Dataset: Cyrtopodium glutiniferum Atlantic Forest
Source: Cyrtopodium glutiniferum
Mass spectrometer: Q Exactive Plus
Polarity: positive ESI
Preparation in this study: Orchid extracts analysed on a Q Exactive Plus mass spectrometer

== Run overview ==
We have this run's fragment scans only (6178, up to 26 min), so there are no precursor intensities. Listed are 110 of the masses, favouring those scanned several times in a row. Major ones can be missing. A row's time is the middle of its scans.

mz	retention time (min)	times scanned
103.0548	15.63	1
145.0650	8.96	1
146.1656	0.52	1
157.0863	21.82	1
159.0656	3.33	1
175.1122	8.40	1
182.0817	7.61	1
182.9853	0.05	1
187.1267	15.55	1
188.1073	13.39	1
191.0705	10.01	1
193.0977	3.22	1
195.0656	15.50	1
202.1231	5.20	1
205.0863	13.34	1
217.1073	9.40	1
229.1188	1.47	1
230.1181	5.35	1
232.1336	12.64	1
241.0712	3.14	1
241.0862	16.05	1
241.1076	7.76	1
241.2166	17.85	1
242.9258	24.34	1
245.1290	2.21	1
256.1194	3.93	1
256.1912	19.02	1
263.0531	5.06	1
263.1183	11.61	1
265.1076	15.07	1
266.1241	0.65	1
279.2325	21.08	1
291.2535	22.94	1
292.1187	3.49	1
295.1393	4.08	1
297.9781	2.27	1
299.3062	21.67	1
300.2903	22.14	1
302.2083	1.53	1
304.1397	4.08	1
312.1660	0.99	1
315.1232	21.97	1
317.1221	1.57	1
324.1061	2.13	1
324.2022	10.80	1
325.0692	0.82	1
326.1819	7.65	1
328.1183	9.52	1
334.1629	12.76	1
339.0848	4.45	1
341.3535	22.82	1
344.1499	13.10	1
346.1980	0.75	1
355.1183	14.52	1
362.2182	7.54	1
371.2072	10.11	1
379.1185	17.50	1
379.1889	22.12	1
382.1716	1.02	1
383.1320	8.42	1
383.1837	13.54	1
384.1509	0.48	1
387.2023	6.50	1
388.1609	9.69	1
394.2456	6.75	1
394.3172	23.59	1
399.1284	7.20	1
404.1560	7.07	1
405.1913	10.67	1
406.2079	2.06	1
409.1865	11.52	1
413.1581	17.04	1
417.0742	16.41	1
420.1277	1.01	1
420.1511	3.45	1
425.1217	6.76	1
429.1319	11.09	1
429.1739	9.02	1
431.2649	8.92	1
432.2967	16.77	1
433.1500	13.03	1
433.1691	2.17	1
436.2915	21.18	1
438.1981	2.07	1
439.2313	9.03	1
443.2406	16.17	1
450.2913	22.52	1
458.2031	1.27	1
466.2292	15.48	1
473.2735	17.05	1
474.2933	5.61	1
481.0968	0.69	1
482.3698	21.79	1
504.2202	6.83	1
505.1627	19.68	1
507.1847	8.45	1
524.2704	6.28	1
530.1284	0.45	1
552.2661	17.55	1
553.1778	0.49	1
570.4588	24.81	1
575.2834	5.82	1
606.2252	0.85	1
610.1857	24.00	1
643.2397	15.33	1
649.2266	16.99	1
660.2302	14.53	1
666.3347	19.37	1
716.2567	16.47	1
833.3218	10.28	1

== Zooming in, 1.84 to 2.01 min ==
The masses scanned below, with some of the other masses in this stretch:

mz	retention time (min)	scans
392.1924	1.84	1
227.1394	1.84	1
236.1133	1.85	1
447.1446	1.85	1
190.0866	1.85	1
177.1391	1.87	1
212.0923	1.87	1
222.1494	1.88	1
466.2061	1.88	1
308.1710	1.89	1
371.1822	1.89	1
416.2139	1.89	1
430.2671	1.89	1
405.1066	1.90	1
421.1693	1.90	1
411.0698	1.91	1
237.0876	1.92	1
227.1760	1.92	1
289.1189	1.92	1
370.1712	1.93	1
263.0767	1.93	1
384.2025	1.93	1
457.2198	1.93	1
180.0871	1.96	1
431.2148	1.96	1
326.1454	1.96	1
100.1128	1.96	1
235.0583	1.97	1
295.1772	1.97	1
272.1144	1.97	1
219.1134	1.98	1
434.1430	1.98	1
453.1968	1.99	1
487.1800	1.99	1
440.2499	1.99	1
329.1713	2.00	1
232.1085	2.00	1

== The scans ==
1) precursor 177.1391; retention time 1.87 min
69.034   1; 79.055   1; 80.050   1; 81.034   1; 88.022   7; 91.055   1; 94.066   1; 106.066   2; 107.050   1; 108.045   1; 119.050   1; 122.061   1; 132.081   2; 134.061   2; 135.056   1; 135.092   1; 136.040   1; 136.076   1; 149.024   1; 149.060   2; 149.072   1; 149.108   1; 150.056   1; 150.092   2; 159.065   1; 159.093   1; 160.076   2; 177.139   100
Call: Tentative composition C11H17N2+. This spectrum alone may not be enough to confirm it.

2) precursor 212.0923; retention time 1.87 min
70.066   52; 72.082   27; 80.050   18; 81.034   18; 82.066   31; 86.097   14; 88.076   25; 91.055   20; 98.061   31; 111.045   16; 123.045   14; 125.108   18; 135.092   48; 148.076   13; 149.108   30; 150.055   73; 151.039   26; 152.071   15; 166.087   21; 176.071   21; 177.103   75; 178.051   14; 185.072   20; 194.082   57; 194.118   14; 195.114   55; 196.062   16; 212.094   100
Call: Neutral losses: H2O to 194.082, 2 H2O to 176.071, CH2O2 to 166.087, C5H8O4 to 80.050. Small ions: 152.071 C8H10NO2+, 151.039 C8H7O3+, 150.055 C8H8NO2+, 149.108 C9H13N2+, 135.092 C8H11N2+, 123.045 C7H7O2+, 111.045 C6H7O2+, 98.061 C5H8NO+, 91.055 C7H7+, 88.076 C4H10NO+, 86.097 C5H12N+, 82.066 C5H8N+, 81.034 C5H5O+, 80.050 C5H6N+, 72.082 C4H10N+. Possible markers: 91.055 (benzyl or tropylium), 86.097 (leucine or isoleucine immonium).

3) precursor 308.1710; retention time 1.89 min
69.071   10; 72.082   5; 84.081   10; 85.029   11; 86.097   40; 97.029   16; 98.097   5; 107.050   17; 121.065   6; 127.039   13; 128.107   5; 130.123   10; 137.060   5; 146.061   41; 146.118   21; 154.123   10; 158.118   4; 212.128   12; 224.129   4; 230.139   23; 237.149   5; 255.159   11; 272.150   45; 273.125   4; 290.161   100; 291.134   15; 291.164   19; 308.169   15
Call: Ion C13H26NO7+, likely [M+H]+ of C13H25NO7; structure open. Estimated probability 0.97.
Peak assignments:
308.169 precursor
290.161 C13H24NO6+
272.150 C13H22NO5+
230.139 C11H20NO4+
224.129 C12H18NO3+
212.128 C11H18NO3+
158.118 C8H16NO2+
154.123 C9H16NO+
146.118 C7H16NO2+
146.061 C9H8NO+
137.060 C8H9O2+
130.123 C7H16NO+
128.107 C7H14NO+
127.039 C6H7O3+
121.065 C8H9O+
107.050 C7H7O+
98.097 C6H12N+
97.029 C5H5O2+
86.097 C5H12N+
85.029 C4H5O2+
84.081 C5H10N+
72.082 C4H10N+
69.071 C5H9+

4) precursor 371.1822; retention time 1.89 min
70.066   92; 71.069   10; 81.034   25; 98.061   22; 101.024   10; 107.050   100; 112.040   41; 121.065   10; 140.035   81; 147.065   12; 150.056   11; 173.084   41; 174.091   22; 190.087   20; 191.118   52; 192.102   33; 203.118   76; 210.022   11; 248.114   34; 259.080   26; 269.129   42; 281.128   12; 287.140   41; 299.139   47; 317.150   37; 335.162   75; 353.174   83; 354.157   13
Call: Ion C17H27N2O7+, likely [M+H]+ of C17H26N2O7; structure open. Estimated probability 0.88.
Peak assignments:
354.157 C17H24NO7+
353.174 C17H25N2O6+
335.162 C17H23N2O5+
317.150 C17H21N2O4+
287.140 C16H19N2O3+
269.129 C16H17N2O2+
248.114 C10H18NO6+
203.118 C12H15N2O+
192.102 C11H14NO2+
191.118 C11H15N2O+
190.087 C11H12NO2+
173.084 C11H11NO+•
150.056 C8H8NO2+
147.065 C6H11O4+
140.035 C6H6NO3+
121.065 C8H9O+
112.040 C5H6NO2+
107.050 C7H7O+
101.024 C4H5O3+
98.061 C5H8NO+
81.034 C5H5O+
70.066 C4H8N+

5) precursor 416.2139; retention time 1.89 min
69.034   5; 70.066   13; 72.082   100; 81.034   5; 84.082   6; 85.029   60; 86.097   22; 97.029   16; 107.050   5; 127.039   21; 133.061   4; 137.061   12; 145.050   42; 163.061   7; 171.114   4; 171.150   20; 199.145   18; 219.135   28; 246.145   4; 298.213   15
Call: The ion is C16H34NO11+. A better scan would help confirm this. Estimated probability 0.97.
Peak assignments:
163.061 C6H11O5+
145.050 C6H9O4+
137.061 C8H9O2+
127.039 C6H7O3+
107.050 C7H7O+
97.029 C5H5O2+
85.029 C4H5O2+
81.034 C5H5O+
69.034 C4H5O+

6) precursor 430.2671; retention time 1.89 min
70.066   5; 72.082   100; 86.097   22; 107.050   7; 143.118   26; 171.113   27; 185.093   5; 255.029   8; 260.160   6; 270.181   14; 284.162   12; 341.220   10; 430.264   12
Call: Ion C19H36N5O6+, likely [M+H]+ of C19H35N5O6; structure open. Estimated probability 0.81.
Peak assignments:
430.264 precursor
341.220 C16H29N4O4+
284.162 C13H22N3O4+
185.093 C8H13N2O3+
171.113 C8H15N2O2+
143.118 C7H15N2O+
107.050 C7H7O+
86.097 C5H12N+
72.082 C4H10N+
70.066 C4H8N+

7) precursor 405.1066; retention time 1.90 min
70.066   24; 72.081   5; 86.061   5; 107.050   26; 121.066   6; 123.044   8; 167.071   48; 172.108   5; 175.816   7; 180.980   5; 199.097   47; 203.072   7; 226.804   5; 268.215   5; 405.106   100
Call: Ranked ion formulas (unconfirmed): C15H22N2O9P+, score 0.80. Top candidate: [M+H]+ of C15H21N2O9P. If C15H22N2O9P+: peaks explained: 203.072 C12H11O3+, 199.097 C10H15O4+, 167.071 C9H11O3+, 123.044 C7H7O2+, 121.066 C8H9O+, 107.050 C7H7O+, 86.061 C4H8NO+, 72.081 C4H10N+, 70.066 C4H8N+.

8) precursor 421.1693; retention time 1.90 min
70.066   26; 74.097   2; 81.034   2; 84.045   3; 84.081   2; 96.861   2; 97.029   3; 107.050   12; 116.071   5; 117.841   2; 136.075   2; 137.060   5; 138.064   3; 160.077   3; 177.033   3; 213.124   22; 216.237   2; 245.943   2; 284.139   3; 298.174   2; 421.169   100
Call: Small ions: 116.071 C5H10NO2+, 107.050 C7H7O+, 97.029 C5H5O2+, 84.081 C5H10N+, 84.045 C4H6NO+, 81.034 C5H5O+, 74.097 C4H12N+.

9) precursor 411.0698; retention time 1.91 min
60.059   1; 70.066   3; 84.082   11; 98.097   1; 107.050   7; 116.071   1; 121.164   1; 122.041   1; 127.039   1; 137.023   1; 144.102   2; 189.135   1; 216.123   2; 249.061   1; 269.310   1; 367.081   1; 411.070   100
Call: Small ions: 127.039 C6H7O3+, 116.071 C5H10NO2+, 107.050 C7H7O+, 98.097 C6H12N+, 84.082 C5H10N+, 70.066 C4H8N+. Possible markers: 84.082 (lysine or pipecolate immonium), 70.066 (proline immonium).

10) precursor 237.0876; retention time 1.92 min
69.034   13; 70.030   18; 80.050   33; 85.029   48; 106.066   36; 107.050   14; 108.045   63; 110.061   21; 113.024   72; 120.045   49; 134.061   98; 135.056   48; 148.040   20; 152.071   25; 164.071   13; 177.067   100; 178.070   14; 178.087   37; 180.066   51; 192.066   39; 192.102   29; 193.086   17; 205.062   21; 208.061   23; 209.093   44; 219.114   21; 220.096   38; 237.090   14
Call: Tentative composition C11H13N2O4+. Estimated probability 0.79.
Peak assignments:
237.090 precursor
209.093 C10H13N2O3+
208.061 C10H10NO4+
205.062 C10H9N2O3+
192.066 C10H10NO3+
180.066 C9H10NO3+
178.087 C10H12NO2+
177.067 C9H9N2O2+
164.071 C9H10NO2+
152.071 C8H10NO2+
148.040 C8H6NO2+
135.056 C7H7N2O+
134.061 C8H8NO+
120.045 C7H6NO+
113.024 C5H5O3+
110.061 C6H8NO+
108.045 C6H6NO+
107.050 C7H7O+
106.066 C7H8N+
85.029 C4H5O2+
80.050 C5H6N+
70.030 C3H4NO+
69.034 C4H5O+

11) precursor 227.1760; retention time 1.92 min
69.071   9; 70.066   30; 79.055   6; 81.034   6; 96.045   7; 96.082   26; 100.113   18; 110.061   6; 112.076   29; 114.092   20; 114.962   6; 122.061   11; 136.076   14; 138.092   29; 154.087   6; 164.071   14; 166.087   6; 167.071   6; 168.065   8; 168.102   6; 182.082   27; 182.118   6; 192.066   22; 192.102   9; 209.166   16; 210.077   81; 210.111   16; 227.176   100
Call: The ion is C12H23N2O2+. A better scan would help confirm this.

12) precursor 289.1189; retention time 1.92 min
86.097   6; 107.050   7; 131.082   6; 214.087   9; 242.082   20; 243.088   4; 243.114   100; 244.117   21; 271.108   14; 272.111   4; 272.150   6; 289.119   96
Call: Ion C15H17N2O4+, likely [M+H]+ of C15H16N2O4; structure open. Estimated probability 0.85.
Peak assignments:
289.119 precursor
271.108 C15H15N2O3+
243.114 C14H15N2O2+
242.082 C14H12NO3+
214.087 C13H12NO2+
131.082 C5H11N2O2+
107.050 C7H7O+
86.097 C5H12N+

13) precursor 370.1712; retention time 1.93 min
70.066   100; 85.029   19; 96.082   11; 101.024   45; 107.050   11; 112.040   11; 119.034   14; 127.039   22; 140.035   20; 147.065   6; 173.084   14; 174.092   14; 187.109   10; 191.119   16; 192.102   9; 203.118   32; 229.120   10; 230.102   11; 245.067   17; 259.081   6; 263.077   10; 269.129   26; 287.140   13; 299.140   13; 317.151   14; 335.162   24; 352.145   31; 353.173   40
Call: The ion is C14H28NO10+. A better scan would help confirm this. Estimated probability 0.97.
Peak assignments:
192.102 C11H14NO2+
174.092 C11H12NO+
173.084 C11H11NO+•
127.039 C6H7O3+
119.034 C4H7O4+
107.050 C7H7O+
101.024 C4H5O3+
85.029 C4H5O2+

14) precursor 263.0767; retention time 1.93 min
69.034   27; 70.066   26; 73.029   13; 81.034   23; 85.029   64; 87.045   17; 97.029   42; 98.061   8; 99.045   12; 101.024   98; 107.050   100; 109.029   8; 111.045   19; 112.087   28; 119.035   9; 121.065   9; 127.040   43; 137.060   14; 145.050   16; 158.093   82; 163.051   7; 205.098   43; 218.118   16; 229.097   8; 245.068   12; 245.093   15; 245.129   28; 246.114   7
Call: Neutral losses: H2O to 245.068, C6H10O5 to 101.024, C6H8O6 to 87.045. Small ions: 145.050 C6H9O4+, 127.040 C6H7O3+, 119.035 C4H7O4+, 112.087 C5H10N3+, 111.045 C6H7O2+, 109.029 C6H5O2+, 101.024 C4H5O3+, 99.045 C5H7O2+, 98.061 C5H8NO+, 97.029 C5H5O2+, 87.045 C4H7O2+, 85.029 C4H5O2+, 81.034 C5H5O+, 73.029 C3H5O2+.

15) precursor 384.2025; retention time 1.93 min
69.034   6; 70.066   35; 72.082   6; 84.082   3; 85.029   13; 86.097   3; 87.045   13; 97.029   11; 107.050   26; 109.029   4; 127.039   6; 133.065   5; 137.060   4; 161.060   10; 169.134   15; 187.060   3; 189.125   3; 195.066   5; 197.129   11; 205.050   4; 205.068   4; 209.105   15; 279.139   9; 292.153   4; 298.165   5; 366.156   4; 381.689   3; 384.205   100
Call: Tentative composition C19H30NO7+. Estimated probability 0.81.
Peak assignments:
384.205 precursor
209.105 C11H15NO3+•
205.050 C11H9O4+
195.066 C10H11O4+
161.060 C10H9O2+
137.060 C8H9O2+
133.065 C9H9O+
127.039 C6H7O3+
109.029 C6H5O2+
107.050 C7H7O+
97.029 C5H5O2+
87.045 C4H7O2+
86.097 C5H12N+
85.029 C4H5O2+
84.082 C5H10N+
72.082 C4H10N+
70.066 C4H8N+
69.034 C4H5O+

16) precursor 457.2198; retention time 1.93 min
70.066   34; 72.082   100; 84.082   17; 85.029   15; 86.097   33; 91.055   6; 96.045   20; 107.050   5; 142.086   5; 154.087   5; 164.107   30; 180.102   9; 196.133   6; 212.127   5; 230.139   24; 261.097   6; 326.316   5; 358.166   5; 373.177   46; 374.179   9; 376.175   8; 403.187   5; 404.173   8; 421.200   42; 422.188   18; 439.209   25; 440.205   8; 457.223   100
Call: Ranked ion formulas (unconfirmed): C21H33N2O9+, score 0.29. Neutral losses: 2 H2O to 421.200. Small ions: 154.087 C8H12NO2+, 107.050 C7H7O+, 96.045 C5H6NO+, 91.055 C7H7+, 86.097 C5H12N+, 85.029 C4H5O2+, 84.082 C5H10N+, 72.082 C4H10N+. Possible markers: 86.097 (leucine or isoleucine immonium), 84.082 (lysine or pipecolate immonium).

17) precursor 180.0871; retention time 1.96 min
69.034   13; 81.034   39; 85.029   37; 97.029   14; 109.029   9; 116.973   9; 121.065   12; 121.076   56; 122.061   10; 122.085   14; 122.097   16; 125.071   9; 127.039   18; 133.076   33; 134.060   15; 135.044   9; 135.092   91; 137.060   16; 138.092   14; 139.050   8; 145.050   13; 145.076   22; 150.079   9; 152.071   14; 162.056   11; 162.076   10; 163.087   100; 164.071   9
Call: Tentative composition C6H14NO5+. Some main peaks are unassigned, so the spectrum may be mixed.

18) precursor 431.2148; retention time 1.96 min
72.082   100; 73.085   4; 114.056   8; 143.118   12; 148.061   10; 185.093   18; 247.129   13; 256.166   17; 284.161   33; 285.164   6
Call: Ion C18H31N4O8+, likely [M+H]+ of C18H30N4O8; structure open. Estimated probability 1.00. Likely class: Carboxylic acids and derivatives.
Chance of each structure for C18H30N4O8 [M+H]+:
0.19 CC(=O)NC(C)C(=O)NC(C)C(=O)NC(C(=O)NC(CCC(=O)O)C(=O)O)C(C)C (in silico)
0.81 none of these
Peak assignments:
284.161 C13H22N3O4+
256.166 C12H22N3O3+
247.129 C10H19N2O5+
185.093 C8H13N2O3+
148.061 C5H10NO4+
143.118 C7H15N2O+
114.056 C5H8NO2+
72.082 C4H10N+

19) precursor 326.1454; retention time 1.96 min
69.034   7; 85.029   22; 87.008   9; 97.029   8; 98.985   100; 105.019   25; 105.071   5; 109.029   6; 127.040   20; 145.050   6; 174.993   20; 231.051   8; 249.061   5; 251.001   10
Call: Ion C12H24NO9+, likely [M+NH4]+ of C12H20O9; structure open. Some main peaks are unassigned, so the spectrum may be mixed.

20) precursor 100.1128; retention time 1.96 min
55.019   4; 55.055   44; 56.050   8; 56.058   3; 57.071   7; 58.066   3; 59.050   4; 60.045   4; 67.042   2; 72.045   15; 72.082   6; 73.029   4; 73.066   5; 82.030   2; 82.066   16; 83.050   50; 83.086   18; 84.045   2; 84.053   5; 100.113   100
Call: Ion C6H14N+, likely [M+H]+ of C6H13N; structure open. Estimated probability 0.95.
Peak assignments:
100.113 precursor
83.086 C6H11+
72.082 C4H10N+
58.066 C3H8N+
57.071 C4H9+
56.050 C3H6N+
55.055 C4H7+

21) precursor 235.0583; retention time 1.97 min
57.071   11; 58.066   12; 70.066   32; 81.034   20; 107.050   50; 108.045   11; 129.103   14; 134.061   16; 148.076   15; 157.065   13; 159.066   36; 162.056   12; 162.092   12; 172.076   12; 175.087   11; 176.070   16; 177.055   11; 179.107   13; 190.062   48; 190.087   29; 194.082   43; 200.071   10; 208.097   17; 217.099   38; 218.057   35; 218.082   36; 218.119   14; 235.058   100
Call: Small ions: 107.050 C7H7O+, 81.034 C5H5O+, 70.066 C4H8N+. Possible markers: 70.066 (proline immonium).

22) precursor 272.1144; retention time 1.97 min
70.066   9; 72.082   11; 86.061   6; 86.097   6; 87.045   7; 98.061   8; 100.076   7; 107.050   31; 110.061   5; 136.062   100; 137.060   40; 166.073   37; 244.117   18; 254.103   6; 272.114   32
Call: Small ions: 166.073 C6H8N5O+, 136.062 C5H6N5+, 110.061 C6H8NO+, 107.050 C7H7O+, 100.076 C5H10NO+, 98.061 C5H8NO+, 87.045 C4H7O2+, 86.097 C5H12N+, 86.061 C4H8NO+, 70.066 C4H8N+. Possible markers: 136.062 (protonated adenine).

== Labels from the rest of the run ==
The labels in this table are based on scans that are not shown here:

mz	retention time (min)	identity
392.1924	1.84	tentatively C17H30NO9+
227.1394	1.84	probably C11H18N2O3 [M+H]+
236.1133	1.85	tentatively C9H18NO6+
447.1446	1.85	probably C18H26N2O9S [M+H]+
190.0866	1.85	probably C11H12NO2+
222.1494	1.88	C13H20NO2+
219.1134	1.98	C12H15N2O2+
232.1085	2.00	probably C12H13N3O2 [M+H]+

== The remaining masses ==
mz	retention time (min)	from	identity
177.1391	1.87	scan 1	tentatively C11H17N2+
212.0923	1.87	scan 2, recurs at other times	unlabelled (perhaps background, or a peak's tail)
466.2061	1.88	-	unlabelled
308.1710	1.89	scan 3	probably C13H25NO7 [M+H]+
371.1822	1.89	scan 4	probably C17H26N2O7 [M+H]+
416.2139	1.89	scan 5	probably C16H34NO11+
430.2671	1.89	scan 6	probably C19H35N5O6 [M+H]+
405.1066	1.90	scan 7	unlabelled
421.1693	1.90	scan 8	unlabelled
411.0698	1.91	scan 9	unlabelled
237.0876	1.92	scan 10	tentatively C11H13N2O4+
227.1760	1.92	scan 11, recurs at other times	probably C12H23N2O2+ (perhaps background, or a peak's tail)
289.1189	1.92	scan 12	probably C15H16N2O4 [M+H]+
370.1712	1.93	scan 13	probably C14H28NO10+
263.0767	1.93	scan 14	unlabelled
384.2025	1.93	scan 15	tentatively C19H30NO7+
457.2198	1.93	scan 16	unlabelled
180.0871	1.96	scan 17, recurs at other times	tentatively C6H14NO5+ (the spectrum may be mixed) (perhaps background, or a peak's tail)
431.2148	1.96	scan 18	probably C18H30N4O8 [M+H]+
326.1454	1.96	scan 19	probably C12H20O9 [M+NH4]+ (the spectrum may be mixed)
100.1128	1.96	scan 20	probably C6H13N [M+H]+
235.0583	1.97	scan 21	unlabelled
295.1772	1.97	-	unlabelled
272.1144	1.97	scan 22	unlabelled
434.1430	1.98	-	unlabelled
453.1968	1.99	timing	probably [M+Na]+ of the molecule that gives 431.2148 (C18H30N4O8)
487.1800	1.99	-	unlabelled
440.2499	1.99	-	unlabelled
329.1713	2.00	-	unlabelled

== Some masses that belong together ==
- At 1.96 min, 2 masses probably come from one molecule, C18H30N4O8: 431.2148 [M+H]+ and 453.1968 [M+Na]+.